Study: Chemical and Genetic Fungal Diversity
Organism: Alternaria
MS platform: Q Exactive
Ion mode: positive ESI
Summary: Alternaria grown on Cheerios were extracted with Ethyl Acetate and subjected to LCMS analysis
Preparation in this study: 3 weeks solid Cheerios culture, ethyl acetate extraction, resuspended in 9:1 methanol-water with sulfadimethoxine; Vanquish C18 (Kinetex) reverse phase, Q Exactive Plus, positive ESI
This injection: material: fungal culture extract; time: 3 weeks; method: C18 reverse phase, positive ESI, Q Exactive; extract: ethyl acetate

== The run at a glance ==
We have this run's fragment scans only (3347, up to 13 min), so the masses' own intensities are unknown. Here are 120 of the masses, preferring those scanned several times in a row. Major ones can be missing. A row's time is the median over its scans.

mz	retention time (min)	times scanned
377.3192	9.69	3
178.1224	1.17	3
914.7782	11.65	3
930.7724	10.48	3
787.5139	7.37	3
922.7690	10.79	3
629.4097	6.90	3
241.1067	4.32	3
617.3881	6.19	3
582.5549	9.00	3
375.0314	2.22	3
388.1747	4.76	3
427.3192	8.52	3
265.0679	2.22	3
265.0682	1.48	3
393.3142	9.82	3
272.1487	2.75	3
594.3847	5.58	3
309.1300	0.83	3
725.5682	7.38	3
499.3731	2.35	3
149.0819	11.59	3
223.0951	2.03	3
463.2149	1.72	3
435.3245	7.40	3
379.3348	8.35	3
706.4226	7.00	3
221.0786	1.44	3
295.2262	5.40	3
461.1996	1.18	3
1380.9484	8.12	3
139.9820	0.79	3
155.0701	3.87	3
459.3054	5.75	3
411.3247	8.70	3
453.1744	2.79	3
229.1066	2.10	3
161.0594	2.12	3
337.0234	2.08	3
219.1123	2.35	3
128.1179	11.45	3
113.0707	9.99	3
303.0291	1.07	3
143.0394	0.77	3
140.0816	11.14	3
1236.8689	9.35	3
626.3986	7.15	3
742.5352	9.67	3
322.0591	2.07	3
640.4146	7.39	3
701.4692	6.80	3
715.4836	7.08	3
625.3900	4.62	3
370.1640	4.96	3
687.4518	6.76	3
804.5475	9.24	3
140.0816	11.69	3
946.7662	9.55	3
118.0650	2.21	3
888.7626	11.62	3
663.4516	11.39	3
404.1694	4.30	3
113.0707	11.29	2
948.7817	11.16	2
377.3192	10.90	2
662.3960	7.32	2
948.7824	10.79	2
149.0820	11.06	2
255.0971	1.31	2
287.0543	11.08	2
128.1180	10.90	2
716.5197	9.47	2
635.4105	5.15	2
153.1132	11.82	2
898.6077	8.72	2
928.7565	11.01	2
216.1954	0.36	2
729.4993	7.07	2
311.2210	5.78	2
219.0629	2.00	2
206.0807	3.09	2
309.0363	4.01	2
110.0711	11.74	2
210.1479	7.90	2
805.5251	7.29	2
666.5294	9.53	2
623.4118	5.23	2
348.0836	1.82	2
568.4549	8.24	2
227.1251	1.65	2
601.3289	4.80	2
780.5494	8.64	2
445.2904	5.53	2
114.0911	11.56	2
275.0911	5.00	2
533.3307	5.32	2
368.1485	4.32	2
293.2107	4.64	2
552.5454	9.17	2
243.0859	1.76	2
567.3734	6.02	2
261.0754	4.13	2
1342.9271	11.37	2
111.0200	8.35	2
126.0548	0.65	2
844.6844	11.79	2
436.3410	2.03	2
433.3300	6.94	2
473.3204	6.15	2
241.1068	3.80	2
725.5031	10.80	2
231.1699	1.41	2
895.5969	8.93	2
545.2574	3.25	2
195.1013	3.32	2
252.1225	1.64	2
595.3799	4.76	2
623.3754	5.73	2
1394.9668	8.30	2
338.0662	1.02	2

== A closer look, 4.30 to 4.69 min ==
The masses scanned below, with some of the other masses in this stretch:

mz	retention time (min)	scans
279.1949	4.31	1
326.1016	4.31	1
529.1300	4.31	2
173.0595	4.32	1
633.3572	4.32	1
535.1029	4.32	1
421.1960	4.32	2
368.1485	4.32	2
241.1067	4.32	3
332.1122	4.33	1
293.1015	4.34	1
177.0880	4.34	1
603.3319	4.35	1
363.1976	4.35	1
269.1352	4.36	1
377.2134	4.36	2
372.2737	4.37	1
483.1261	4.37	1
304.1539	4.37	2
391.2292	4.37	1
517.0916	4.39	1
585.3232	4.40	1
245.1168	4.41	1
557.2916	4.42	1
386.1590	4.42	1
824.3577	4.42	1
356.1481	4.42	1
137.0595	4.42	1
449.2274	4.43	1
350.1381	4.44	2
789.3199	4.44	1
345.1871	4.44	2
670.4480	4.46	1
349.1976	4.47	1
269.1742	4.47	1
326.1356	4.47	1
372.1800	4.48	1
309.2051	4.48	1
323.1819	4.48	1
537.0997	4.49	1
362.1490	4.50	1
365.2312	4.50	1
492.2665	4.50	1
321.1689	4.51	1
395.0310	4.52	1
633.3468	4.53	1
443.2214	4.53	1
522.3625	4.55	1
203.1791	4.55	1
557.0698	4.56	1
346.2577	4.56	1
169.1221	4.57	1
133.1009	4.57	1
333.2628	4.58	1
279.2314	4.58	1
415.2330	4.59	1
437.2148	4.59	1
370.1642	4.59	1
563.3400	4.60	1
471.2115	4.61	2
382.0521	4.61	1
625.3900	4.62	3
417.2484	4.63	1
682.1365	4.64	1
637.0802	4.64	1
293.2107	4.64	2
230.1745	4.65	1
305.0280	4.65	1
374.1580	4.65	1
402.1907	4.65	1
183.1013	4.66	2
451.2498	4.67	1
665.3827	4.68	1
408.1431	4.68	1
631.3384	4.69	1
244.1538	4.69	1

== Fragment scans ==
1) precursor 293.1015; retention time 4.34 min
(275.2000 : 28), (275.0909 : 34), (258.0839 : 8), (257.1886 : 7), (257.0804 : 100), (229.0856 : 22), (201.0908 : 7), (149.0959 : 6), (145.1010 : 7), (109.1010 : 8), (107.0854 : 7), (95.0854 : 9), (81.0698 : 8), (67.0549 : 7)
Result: [M+H]+ of C15H16O6; a weak lead is Altenuene, COc1cc(O)c2c(c1)C1=CC(O)C(O)CC1(C)OC2=O or something close to it. Estimated probability 0.66.
Ranked candidates for C15H16O6 [M+H]+: Altenuene, COc1cc(O)c2c(c1)C1=CC(O)C(O)CC1(C)OC2=O, p=0.37; other, p=0.63
Peak assignments: 67.0549: C5H7+; 81.0698: C6H9+; 95.0854: C7H11+; 107.0854: C8H11+; 109.1010: C8H13+; 145.1010: C11H13+; 149.0959: C10H13O+; 201.0908: C13H13O2+; 229.0856: C14H13O3+; 257.0804: C15H13O4+; 275.0909: C15H15O5+

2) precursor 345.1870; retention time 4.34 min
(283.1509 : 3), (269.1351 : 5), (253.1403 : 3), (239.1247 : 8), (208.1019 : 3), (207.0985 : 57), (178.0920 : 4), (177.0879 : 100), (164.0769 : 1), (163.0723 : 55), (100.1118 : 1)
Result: Tentative composition C13H25N6O5+. This ion alone may not settle the call. Estimated probability 0.82.
Peak assignments: 163.0723: C6H7N6+; 177.0879: C7H9N6+; 239.1247: C9H15N6O2+; 269.1351: C10H17N6O3+

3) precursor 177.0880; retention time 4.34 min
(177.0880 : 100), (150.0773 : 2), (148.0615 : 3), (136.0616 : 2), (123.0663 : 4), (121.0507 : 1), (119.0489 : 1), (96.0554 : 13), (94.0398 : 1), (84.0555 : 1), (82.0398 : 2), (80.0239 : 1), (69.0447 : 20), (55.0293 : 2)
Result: Ion C7H9N6+, likely [M+H]+ of C7H8N6; structure open. Estimated probability 0.75.
Peak assignments: 55.0293: C2H3N2+; 69.0447: C3H5N2+; 80.0239: C3H2N3+; 82.0398: C3H4N3+; 84.0555: C3H6N3+; 94.0398: C4H4N3+; 96.0554: C4H6N3+; 121.0507: C5H5N4+; 123.0663: C5H7N4+; 136.0616: C5H6N5+; 148.0615: C6H6N5+; 150.0773: C6H8N5+; 177.0880: precursor

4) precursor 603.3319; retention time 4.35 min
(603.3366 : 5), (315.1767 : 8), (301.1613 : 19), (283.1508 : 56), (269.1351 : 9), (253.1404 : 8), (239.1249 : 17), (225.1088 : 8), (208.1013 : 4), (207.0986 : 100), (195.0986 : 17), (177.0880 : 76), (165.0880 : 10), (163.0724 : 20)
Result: Formula candidates: C28H52NaO12+, score 0.10.

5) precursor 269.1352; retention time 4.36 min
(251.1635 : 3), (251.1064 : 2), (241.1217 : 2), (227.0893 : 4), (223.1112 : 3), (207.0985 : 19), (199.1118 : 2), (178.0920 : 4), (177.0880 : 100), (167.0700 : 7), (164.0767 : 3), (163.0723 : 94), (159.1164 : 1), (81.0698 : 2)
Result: Formula candidates: C12H22NaO5+, score 0.12.

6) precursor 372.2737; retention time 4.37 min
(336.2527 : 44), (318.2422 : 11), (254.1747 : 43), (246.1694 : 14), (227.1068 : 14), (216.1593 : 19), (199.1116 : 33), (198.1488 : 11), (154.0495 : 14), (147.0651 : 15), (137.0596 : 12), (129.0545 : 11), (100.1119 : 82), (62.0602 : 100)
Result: Ion C20H38NO5+, likely [M+H]+ of C20H37NO5; structure open. Estimated probability 0.91.
Peak assignments: 62.0602: C2H8NO+; 100.1119: C6H14N+; 129.0545: C6H9O3+; 137.0596: C8H9O2+; 147.0651: C6H11O4+; 154.0495: C7H8NO3+; 198.1488: C11H20NO2+; 199.1116: C14H15O+; 216.1593: C11H22NO3+; 246.1694: C12H24NO4+; 254.1747: C14H24NO3+; 318.2422: C20H32NO2+; 336.2527: C20H34NO3+

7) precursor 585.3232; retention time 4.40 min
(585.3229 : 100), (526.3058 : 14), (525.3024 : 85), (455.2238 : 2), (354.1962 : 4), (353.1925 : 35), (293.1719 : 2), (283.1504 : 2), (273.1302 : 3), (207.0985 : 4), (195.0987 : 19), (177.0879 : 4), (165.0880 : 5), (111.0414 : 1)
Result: Ion C28H50NaO11+, likely [M+Na]+ of C28H50O11; structure open. Estimated probability 0.99. Likely class: Prenol lipids.
Peak assignments: 165.0880: C8H14NaO2+; 177.0879: C9H14NaO2+; 195.0987: C9H16NaO3+; 207.0985: C10H16NaO3+; 353.1925: C17H30NaO6+; 525.3024: C26H46NaO9+; 585.3229: precursor

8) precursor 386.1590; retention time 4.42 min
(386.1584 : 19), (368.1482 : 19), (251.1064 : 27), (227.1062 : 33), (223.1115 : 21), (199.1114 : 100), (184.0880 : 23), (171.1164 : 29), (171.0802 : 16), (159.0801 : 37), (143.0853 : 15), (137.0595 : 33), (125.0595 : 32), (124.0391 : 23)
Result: Ion C21H24NO6+, likely [M+H]+ of C21H23NO6; structure open. Estimated probability 0.84.
Peak assignments: 124.0391: C6H6NO2+; 125.0595: C7H9O2+; 137.0595: C8H9O2+; 143.0853: C11H11+; 159.0801: C11H11O+; 171.0802: C12H11O+; 171.1164: C13H15+; 184.0880: C13H12O+•; 199.1114: C14H15O+; 223.1115: C16H15O+; 227.1062: C15H15O2+; 251.1064: C17H15O2+; 368.1482: C21H22NO5+; 386.1584: precursor

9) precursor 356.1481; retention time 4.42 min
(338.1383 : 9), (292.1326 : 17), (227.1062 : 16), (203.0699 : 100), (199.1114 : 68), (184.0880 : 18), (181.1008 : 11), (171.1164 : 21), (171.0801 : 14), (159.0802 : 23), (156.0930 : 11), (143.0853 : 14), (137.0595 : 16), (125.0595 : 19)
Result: Composition C20H22NO5+; not identified further. Estimated probability 1.00.
Peak assignments: 125.0595: C7H9O2+; 137.0595: C8H9O2+; 143.0853: C11H11+; 156.0930: C12H12+•; 159.0802: C11H11O+; 171.0801: C12H11O+; 171.1164: C13H15+; 181.1008: C14H13+; 184.0880: C13H12O+•; 199.1114: C14H15O+; 203.0699: C12H11O3+; 227.1062: C15H15O2+; 292.1326: C19H18NO2+; 338.1383: C20H20NO4+

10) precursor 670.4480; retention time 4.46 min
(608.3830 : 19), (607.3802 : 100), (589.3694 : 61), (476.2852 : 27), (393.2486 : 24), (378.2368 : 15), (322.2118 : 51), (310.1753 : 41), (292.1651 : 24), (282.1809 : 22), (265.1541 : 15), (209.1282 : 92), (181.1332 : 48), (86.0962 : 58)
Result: Low-mass fragments fit 86.0962 C5H12N+.

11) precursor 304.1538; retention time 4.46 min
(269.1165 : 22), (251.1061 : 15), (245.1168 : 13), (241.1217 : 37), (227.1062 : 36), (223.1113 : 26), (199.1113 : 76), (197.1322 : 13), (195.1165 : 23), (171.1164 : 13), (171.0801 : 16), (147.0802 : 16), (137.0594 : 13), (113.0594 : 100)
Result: Composition C17H22NO4+; not identified further. Estimated probability 1.00.
Peak assignments: 113.0594: C6H9O2+; 137.0594: C8H9O2+; 147.0802: C10H11O+; 171.0801: C12H11O+; 171.1164: C13H15+; 195.1165: C15H15+; 197.1322: C15H17+; 199.1113: C14H15O+; 223.1113: C16H15O+; 227.1062: C15H15O2+; 241.1217: C16H17O2+; 245.1168: C15H17O3+; 251.1061: C17H15O2+; 269.1165: C17H17O3+

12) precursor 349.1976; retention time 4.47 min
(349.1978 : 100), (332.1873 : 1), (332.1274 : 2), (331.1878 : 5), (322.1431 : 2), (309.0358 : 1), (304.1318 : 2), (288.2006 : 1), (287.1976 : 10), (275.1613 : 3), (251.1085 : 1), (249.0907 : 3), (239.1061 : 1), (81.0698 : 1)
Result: Ion C18H30NaO5+, likely [M+Na]+ of C18H30O5; structure open. Estimated probability 0.99.
Peak assignments: 81.0698: C6H9+; 275.1613: C15H24NaO3+; 287.1976: C17H28NaO2+; 331.1878: C18H28NaO4+; 349.1978: precursor

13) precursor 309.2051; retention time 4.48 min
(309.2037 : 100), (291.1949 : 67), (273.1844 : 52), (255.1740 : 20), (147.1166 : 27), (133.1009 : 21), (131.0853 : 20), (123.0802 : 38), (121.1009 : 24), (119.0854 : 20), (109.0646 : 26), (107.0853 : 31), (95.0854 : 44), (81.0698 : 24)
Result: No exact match. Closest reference: FA 18:2;O3 ([M+H-2H2O]+ 293.2111), shifted by +15.9949 (+O). That gives C18H29O4+. The formula is firmer than the structure.
Peak assignments: 81.0698: C6H9+; 95.0854: C7H11+; 107.0853: C8H11+; 109.0646: C7H9O+; 119.0854: C9H11+; 121.1009: C9H13+; 123.0802: C8H11O+; 131.0853: C10H11+; 133.1009: C10H13+; 147.1166: C11H15+; 255.1740: C18H23O+; 273.1844: C18H25O2+; 291.1949: C18H27O3+; 309.2037: precursor

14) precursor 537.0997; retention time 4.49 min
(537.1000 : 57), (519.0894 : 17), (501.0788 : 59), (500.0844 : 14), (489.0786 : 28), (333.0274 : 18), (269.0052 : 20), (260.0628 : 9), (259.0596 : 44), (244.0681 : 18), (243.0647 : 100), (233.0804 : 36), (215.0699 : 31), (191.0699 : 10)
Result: Tentative composition C25H22NaO12+. Estimated probability 0.57.
Peak assignments: 191.0699: C11H11O3+; 215.0699: C13H11O3+; 233.0804: C13H13O4+; 243.0647: C14H11O4+; 259.0596: C14H11O5+; 489.0786: C24H18NaO10+; 519.0894: C25H20NaO11+; 537.1000: precursor

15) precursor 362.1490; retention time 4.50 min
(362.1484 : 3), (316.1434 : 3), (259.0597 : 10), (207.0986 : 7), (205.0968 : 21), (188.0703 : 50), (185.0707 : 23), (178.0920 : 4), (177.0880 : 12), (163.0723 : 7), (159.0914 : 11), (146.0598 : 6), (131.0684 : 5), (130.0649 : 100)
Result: [M+H]+ of C21H19N3O3. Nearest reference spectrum Indole-3-acetyl-L-tryptophan, O=C(Cc1c[nH]c2ccccc12)NC(Cc1c[nH]c2ccccc12)C(=O)O; the fit is partial, so an isomer is as likely.
Peak assignments: 130.0649: C9H8N+; 146.0598: C9H8NO+; 159.0914: C10H11N2+; 185.0707: C11H9N2O+; 188.0703: C11H10NO2+; 205.0968: C11H13N2O2+; 316.1434: C20H18N3O+; 362.1484: precursor

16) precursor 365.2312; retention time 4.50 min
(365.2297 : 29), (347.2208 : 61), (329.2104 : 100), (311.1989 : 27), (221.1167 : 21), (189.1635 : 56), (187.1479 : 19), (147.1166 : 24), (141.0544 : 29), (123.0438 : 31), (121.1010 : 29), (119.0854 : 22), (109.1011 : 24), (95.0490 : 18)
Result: Composition C21H33O5+; not identified further. Estimated probability 1.00.
Peak assignments: 95.0490: C6H7O+; 109.1011: C8H13+; 119.0854: C9H11+; 121.1010: C9H13+; 123.0438: C7H7O2+; 141.0544: C7H9O3+; 147.1166: C11H15+; 187.1479: C14H19+; 189.1635: C14H21+; 221.1167: C13H17O3+; 311.1989: C21H27O2+; 329.2104: C21H29O3+; 347.2208: C21H31O4+; 365.2297: precursor

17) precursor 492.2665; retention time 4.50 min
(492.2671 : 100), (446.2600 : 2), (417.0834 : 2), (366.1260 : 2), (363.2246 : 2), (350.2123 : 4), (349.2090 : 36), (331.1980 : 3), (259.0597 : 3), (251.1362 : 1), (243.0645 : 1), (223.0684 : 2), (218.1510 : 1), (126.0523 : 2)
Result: Tentative composition C23H39N3NaO7+. Estimated probability 0.69.
Peak assignments: 126.0523: C4H9NNaO2+; 223.0684: C8H12N2NaO4+; 259.0597: C14H11O5+; 331.1980: C17H28N2NaO3+; 349.2090: C17H30N2NaO4+; 363.2246: C18H32N2NaO4+; 366.1260: C14H21N3NaO7+; 446.2600: C22H37N3NaO5+; 492.2671: precursor

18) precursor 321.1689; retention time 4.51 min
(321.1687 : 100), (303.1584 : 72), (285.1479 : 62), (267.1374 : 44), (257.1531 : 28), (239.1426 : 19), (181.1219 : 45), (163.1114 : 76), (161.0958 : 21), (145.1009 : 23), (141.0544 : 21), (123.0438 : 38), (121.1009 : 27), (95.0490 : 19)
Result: Ion C18H25O5+, likely [M+H]+ of C18H24O5; structure open. Estimated probability 0.97.
Ranked candidates for C18H24O5 [M+H]+: CC12CCC3C(CCC4(O)C(O)C(=O)C=CC34O)C1CCC2=O, p=0.04; Tricycloalternarene L, CC(CCC(=O)O)C1=CCC2(C)OC3=C(CC12)C(=O)CCC3O, p=0.03; Tricycloalternarene a, CC(CCC(=O)O)C1=CCC2(C)OC3=C(CC12)C(=O)C(O)CC3, p=0.03; other, p=0.90
Peak assignments: 95.0490: C6H7O+; 121.1009: C9H13+; 123.0438: C7H7O2+; 141.0544: C7H9O3+; 145.1009: C11H13+; 161.0958: C11H13O+; 163.1114: C11H15O+; 181.1219: C11H17O2+; 239.1426: C17H19O+; 257.1531: C17H21O2+; 267.1374: C18H19O2+; 285.1479: C18H21O3+; 303.1584: C18H23O4+; 321.1687: precursor

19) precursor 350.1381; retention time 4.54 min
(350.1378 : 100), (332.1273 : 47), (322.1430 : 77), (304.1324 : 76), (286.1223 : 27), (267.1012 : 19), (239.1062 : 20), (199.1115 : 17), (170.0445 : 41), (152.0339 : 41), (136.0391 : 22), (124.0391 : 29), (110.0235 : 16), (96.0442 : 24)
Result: Comes out with scan 8, and together they fit one molecule, C21H23NO6, as [M+H]+ there and [M+H-2H2O]+ here. That would make the ion C21H20NO4+.
Peak assignments: 96.0442: C5H6NO+; 110.0235: C5H4NO2+; 124.0391: C6H6NO2+; 136.0391: C7H6NO2+; 152.0339: C7H6NO3+; 170.0445: C7H8NO4+; 199.1115: C14H15O+; 239.1062: C16H15O2+; 267.1012: C17H15O3+; 286.1223: C20H16NO+; 304.1324: C20H18NO2+; 322.1430: C20H20NO3+; 332.1273: C21H18NO3+; 350.1378: precursor

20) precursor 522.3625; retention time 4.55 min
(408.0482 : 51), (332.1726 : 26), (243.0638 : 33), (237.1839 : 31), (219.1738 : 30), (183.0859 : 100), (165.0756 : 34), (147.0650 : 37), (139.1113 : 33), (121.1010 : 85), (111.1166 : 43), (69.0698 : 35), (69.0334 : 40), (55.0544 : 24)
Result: Tentative composition C26H52NO9+. Estimated probability 0.75.
Peak assignments: 55.0544: C4H7+; 69.0334: C4H5O+; 69.0698: C5H9+; 111.1166: C8H15+; 121.1010: C9H13+; 139.1113: C9H15O+; 147.0650: C6H11O4+; 165.0756: C6H13O5+; 183.0859: C6H15O6+; 219.1738: C15H23O+; 237.1839: C15H25O2+

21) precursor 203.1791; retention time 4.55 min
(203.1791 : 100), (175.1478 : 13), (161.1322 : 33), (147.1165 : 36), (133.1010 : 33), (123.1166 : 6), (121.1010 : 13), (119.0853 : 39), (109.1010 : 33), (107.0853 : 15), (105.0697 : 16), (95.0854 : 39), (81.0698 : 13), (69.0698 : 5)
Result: Composition C15H23+; not identified further. Estimated probability 1.00.
Peak assignments: 69.0698: C5H9+; 81.0698: C6H9+; 95.0854: C7H11+; 105.0697: C8H9+; 107.0853: C8H11+; 109.1010: C8H13+; 119.0853: C9H11+; 121.1010: C9H13+; 123.1166: C9H15+; 133.1010: C10H13+; 147.1165: C11H15+; 161.1322: C12H17+; 175.1478: C13H19+; 203.1791: precursor

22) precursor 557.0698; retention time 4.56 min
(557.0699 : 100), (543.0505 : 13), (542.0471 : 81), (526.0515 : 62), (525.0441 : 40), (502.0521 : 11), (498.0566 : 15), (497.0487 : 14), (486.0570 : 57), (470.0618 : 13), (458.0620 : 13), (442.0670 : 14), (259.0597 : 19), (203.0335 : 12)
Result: Ion C29H17O12+, likely [M+H]+ of C29H16O12; structure open. Estimated probability 0.89.
Ranked candidates for C29H16O12 [M+H]+: Morakotin D, COc1cc(O)c2c(c1)C(=O)c1c(c(O)cc(O)c1-c1c(O)cc(O)c3c1C(=O)c1cc(O)cc(O)c1C3=O)C2=O, p=0.07; COc1c2c(cc(O)c1-c1c(O)cc3c(c1O)C(=O)c1c(O)cc(O)cc1C3=O)C(=O)c1cc(O)cc(O)c1C2=O (in silico), p=0.06; COc1cc(O)c2c(c1-c1c(O)cc(O)c3c1C(=O)c1cc(O)cc(O)c1C3=O)C(=O)c1cc(O)cc(O)c1C2=O (in silico), p=0.03; other, p=0.84
Peak assignments: 203.0335: C11H7O4+; 442.0670: C25H14O8+•; 458.0620: C25H14O9+•; 470.0618: C26H14O9+•; 486.0570: C26H14O10+•; 498.0566: C27H14O10+•; 502.0521: C26H14O11+•; 557.0699: precursor

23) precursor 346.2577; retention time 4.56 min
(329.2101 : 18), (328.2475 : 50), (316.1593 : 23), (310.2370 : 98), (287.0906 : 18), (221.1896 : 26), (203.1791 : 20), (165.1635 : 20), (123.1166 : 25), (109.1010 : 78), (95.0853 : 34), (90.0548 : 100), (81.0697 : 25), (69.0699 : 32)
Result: Ion C18H36NO5+, likely [M+H]+ of C18H35NO5; structure open. Estimated probability 0.92.
Peak assignments: 69.0699: C5H9+; 81.0697: C6H9+; 90.0548: C3H8NO2+; 95.0853: C7H11+; 109.1010: C8H13+; 123.1166: C9H15+; 165.1635: C12H21+; 203.1791: C15H23+; 221.1896: C15H25O+; 310.2370: C18H32NO3+; 328.2475: C18H34NO4+

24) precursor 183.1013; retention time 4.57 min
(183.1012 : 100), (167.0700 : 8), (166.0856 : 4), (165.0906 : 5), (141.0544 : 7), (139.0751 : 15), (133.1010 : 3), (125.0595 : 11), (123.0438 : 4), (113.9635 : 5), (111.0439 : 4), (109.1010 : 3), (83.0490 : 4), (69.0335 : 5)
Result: Composition C10H15O3+; not identified further. Estimated probability 1.00.
Peak assignments: 69.0335: C4H5O+; 83.0490: C5H7O+; 109.1010: C8H13+; 111.0439: C6H7O2+; 123.0438: C7H7O2+; 125.0595: C7H9O2+; 139.0751: C8H11O2+; 141.0544: C7H9O3+; 165.0906: C10H13O2+; 167.0700: C9H11O3+; 183.1012: precursor

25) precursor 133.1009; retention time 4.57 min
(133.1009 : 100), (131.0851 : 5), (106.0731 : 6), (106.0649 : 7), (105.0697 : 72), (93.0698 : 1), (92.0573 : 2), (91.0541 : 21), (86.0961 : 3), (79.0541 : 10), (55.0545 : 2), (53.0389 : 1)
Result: Composition C10H13+; not identified further. Estimated probability 1.00.
Peak assignments: 79.0541: C6H7+; 91.0541: C7H7+; 105.0697: C8H9+; 133.1009: precursor

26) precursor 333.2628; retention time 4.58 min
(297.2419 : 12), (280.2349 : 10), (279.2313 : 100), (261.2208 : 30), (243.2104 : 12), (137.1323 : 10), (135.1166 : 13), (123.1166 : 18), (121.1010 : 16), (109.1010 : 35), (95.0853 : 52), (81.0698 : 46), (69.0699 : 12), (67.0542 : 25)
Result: Ion C18H37O5+, likely [M+H]+ of C18H36O5; structure open. Estimated probability 0.99.
Peak assignments: 67.0542: C5H7+; 69.0699: C5H9+; 81.0698: C6H9+; 95.0853: C7H11+; 109.1010: C8H13+; 121.1010: C9H13+; 123.1166: C9H15+; 135.1166: C10H15+; 137.1323: C10H17+; 243.2104: C18H27+; 261.2208: C18H29O+; 279.2313: C18H31O2+; 297.2419: C18H33O3+

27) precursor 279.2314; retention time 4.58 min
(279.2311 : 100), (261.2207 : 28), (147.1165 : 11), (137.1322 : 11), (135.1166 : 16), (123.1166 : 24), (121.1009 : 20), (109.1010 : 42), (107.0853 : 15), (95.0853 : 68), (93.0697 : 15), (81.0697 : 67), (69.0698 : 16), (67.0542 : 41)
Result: Composition C18H31O2+; not identified further. Estimated probability 1.00. Likely class: Fatty Acyls. May be an in-source fragment.
Peak assignments: 67.0542: C5H7+; 69.0698: C5H9+; 81.0697: C6H9+; 93.0697: C7H9+; 95.0853: C7H11+; 107.0853: C8H11+; 109.1010: C8H13+; 121.1009: C9H13+; 123.1166: C9H15+; 135.1166: C10H15+; 137.1322: C10H17+; 147.1165: C11H15+; 261.2207: C18H29O+; 279.2311: precursor

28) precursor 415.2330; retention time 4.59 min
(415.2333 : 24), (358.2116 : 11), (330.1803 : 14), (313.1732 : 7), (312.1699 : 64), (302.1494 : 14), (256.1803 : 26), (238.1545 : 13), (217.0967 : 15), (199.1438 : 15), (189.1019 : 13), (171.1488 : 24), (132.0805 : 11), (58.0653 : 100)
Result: Neutral formula C22H30N4O4 ([M+H]+); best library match Tentoxin, SMILES CC(C)CC1NC(=O)C(C)N(C)C(=O)CNC(=O)C(=Cc2ccccc2)N(C)C1=O. A positional isomer or stereoisomer could give the same spectrum.
Peak assignments: 58.0653: C3H8N+; 132.0805: C9H10N+; 171.1488: C9H19N2O+; 189.1019: C11H13N2O+; 199.1438: C10H19N2O2+; 217.0967: C12H13N2O2+; 238.1545: C12H20N3O2+; 256.1803: C16H22N3+; 302.1494: C16H20N3O3+; 312.1699: C18H22N3O2+; 330.1803: C18H24N3O3+; 358.2116: C20H28N3O3+; 415.2333: precursor

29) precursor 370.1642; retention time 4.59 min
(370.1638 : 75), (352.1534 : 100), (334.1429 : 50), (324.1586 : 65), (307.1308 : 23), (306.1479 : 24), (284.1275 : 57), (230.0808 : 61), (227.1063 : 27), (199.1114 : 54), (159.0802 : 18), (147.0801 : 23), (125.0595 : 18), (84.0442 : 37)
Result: Composition C21H24NO5+; not identified further. Estimated probability 1.00.
Peak assignments: 84.0442: C4H6NO+; 125.0595: C7H9O2+; 147.0801: C10H11O+; 159.0802: C11H11O+; 199.1114: C14H15O+; 227.1063: C15H15O2+; 230.0808: C13H12NO3+; 284.1275: C17H18NO3+; 306.1479: C20H20NO2+; 324.1586: C20H22NO3+; 334.1429: C21H20NO3+; 352.1534: C21H22NO4+; 370.1638: precursor

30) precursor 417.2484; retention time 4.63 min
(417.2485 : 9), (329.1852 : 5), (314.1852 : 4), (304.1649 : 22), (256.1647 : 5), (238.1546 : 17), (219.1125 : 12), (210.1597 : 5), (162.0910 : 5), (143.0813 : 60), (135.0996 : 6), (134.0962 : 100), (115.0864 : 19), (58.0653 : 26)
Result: Ion C22H33N4O4+, likely [M+H]+ of C22H32N4O4; structure open. Estimated probability 1.00. Likely class: Carboxylic acids and derivatives.
Ranked candidates for C22H32N4O4 [M+H]+: CC(C)CC1N=C(O)C(C)N(C)C(=O)CN=C(O)C(Cc2ccccc2)N(C)C1=O, p=0.14; CC(C)CC1NC(=O)C(Cc2ccccc2)N(C)C(=O)CNC(=O)C(C)N(C)C1=O (in silico), p=0.03; other, p=0.83
Peak assignments: 58.0653: C3H8N+; 115.0864: C5H11N2O+; 134.0962: C9H12N+; 143.0813: C6H11N2O2+; 162.0910: C10H12NO+; 210.1597: C11H20N3O+; 219.1125: C12H15N2O2+; 238.1546: C12H20N3O2+; 256.1647: C12H22N3O3+; 304.1649: C16H22N3O3+; 314.1852: C18H24N3O2+; 329.1852: C19H25N2O3+; 417.2485: precursor

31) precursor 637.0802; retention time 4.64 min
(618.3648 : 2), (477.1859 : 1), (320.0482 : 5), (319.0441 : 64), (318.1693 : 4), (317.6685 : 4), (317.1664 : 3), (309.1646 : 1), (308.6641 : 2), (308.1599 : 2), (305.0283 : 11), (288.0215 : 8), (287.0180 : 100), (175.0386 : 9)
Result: Tentative composition C30H21O16+. This ion alone may not settle the call. Estimated probability 0.69.
Peak assignments: 175.0386: C10H7O3+; 305.0283: C14H9O8+; 319.0441: C15H11O8+

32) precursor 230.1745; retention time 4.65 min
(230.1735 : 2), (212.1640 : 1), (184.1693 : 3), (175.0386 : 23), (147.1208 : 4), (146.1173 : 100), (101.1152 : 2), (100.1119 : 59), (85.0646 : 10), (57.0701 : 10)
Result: Ion C12H24NO3+, likely [M+H]+ of C12H23NO3; structure open. Estimated probability 0.99.
Peak assignments: 57.0701: C4H9+; 85.0646: C5H9O+; 100.1119: C6H14N+; 146.1173: C7H16NO2+; 230.1735: precursor

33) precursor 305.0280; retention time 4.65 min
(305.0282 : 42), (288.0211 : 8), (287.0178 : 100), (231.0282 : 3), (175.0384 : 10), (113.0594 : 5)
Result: Tentative composition C14H9O8+. Estimated probability 0.89.
Peak assignments: 175.0384: C10H7O3+; 305.0282: precursor

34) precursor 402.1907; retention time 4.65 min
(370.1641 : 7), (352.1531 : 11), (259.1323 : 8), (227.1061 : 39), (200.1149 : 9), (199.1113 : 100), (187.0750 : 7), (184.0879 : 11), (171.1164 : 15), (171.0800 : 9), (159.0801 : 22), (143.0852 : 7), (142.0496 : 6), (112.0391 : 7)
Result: Ion C22H28NO6+, likely [M+H]+ of C22H27NO6; structure open. Estimated probability 0.94.
Ranked candidates for C22H27NO6 [M+H]+: Lucilactaene, CC=C(C=C(C)C=CC=CC=C(C)C(=O)C1C(O)=NC2(O)CCOC12)C(=O)OC, p=0.32; CC=C(C=C(C)C=CC=CC=C(C)C(=O)C12OC1C(CCO)NC2=O)C(=O)OC, p=0.15; other, p=0.53
Peak assignments: 112.0391: C5H6NO2+; 142.0496: C6H8NO3+; 143.0852: C11H11+; 159.0801: C11H11O+; 171.0800: C12H11O+; 171.1164: C13H15+; 184.0879: C13H12O+•; 187.0750: C12H11O2+; 199.1113: C14H15O+; 227.1061: C15H15O2+; 259.1323: C16H19O3+; 352.1531: C21H22NO4+; 370.1641: C21H24NO5+

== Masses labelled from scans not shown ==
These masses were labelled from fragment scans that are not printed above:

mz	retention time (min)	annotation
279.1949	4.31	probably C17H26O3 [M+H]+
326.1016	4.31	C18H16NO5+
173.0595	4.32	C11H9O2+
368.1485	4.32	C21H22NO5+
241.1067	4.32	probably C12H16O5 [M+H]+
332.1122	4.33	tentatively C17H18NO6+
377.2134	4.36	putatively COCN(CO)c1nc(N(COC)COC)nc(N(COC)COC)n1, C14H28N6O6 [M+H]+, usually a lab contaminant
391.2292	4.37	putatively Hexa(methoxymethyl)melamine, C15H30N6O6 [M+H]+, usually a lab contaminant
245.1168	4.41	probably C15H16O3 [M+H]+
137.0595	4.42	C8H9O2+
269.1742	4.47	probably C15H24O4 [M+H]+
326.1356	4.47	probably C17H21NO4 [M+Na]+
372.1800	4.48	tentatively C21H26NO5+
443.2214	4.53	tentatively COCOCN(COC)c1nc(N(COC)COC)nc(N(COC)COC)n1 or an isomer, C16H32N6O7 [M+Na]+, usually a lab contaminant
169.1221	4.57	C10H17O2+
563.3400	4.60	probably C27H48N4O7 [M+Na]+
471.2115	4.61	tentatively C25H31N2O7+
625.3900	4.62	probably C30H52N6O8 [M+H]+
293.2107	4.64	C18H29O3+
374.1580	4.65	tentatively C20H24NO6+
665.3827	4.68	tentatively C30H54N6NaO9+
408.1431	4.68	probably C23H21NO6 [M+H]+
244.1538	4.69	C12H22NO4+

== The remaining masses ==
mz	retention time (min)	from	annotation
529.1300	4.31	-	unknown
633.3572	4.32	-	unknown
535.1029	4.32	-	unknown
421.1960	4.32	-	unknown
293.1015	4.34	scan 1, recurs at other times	tentatively Altenuene or an isomer, C15H16O6 [M+H]+ (perhaps background, or a peak's tail)
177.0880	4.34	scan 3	probably C7H8N6 [M+H]+
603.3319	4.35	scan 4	unknown
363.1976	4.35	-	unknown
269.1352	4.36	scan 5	unknown
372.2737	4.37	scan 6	probably C20H37NO5 [M+H]+
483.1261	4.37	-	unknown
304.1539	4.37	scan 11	C17H22NO4+
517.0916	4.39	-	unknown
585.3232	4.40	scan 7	probably C28H50O11 [M+Na]+
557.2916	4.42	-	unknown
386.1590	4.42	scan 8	probably C21H23NO6 [M+H]+
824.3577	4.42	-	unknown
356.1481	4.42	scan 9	C20H22NO5+
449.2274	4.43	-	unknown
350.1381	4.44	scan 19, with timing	probably [M+H-2H2O]+ of the molecule that gives 386.1590 (C21H23NO6)
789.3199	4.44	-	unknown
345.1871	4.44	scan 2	tentatively C13H25N6O5+
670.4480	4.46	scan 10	unknown
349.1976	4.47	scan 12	probably C18H30O5 [M+Na]+
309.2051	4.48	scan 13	C18H29O4+
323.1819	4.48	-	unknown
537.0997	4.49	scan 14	tentatively C25H22NaO12+
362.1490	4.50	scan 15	tentatively Indole-3-acetyl-L-tryptophan or an isomer, C21H19N3O3 [M+H]+
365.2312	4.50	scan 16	C21H33O5+
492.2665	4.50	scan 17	tentatively C23H39N3NaO7+
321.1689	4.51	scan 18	probably C18H24O5 [M+H]+
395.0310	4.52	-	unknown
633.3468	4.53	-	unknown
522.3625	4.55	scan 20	tentatively C26H52NO9+
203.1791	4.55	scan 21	C15H23+
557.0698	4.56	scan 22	probably C29H16O12 [M+H]+
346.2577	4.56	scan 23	probably C18H35NO5 [M+H]+
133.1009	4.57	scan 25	C10H13+
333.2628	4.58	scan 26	probably C18H36O5 [M+H]+
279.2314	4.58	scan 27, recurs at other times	C18H31O2+ (perhaps background, or a peak's tail)
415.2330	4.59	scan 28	putatively Tentoxin or an isomer, C22H30N4O4 [M+H]+
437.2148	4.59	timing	probably [M+Na]+ of the molecule that gives 415.2330 (putatively Tentoxin or an isomer)
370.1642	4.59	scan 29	C21H24NO5+
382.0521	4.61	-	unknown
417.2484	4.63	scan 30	probably C22H32N4O4 [M+H]+
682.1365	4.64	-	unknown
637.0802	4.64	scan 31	tentatively C30H21O16+
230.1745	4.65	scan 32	probably C12H23NO3 [M+H]+
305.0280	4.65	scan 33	tentatively C14H9O8+
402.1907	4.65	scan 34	probably C22H27NO6 [M+H]+
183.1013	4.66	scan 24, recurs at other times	C10H15O3+ (perhaps background, or a peak's tail)
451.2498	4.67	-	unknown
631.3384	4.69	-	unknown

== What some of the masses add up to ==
- At 4.42 min, 2 masses probably come from one molecule, C21H23NO6: 386.1590 [M+H]+ and 350.1381 [M+H-2H2O]+.
- At 4.59 min, 2 masses probably come from one molecule, putatively Tentoxin or an isomer (C22H30N4O4): 415.2330 [M+H]+ and 437.2148 [M+Na]+.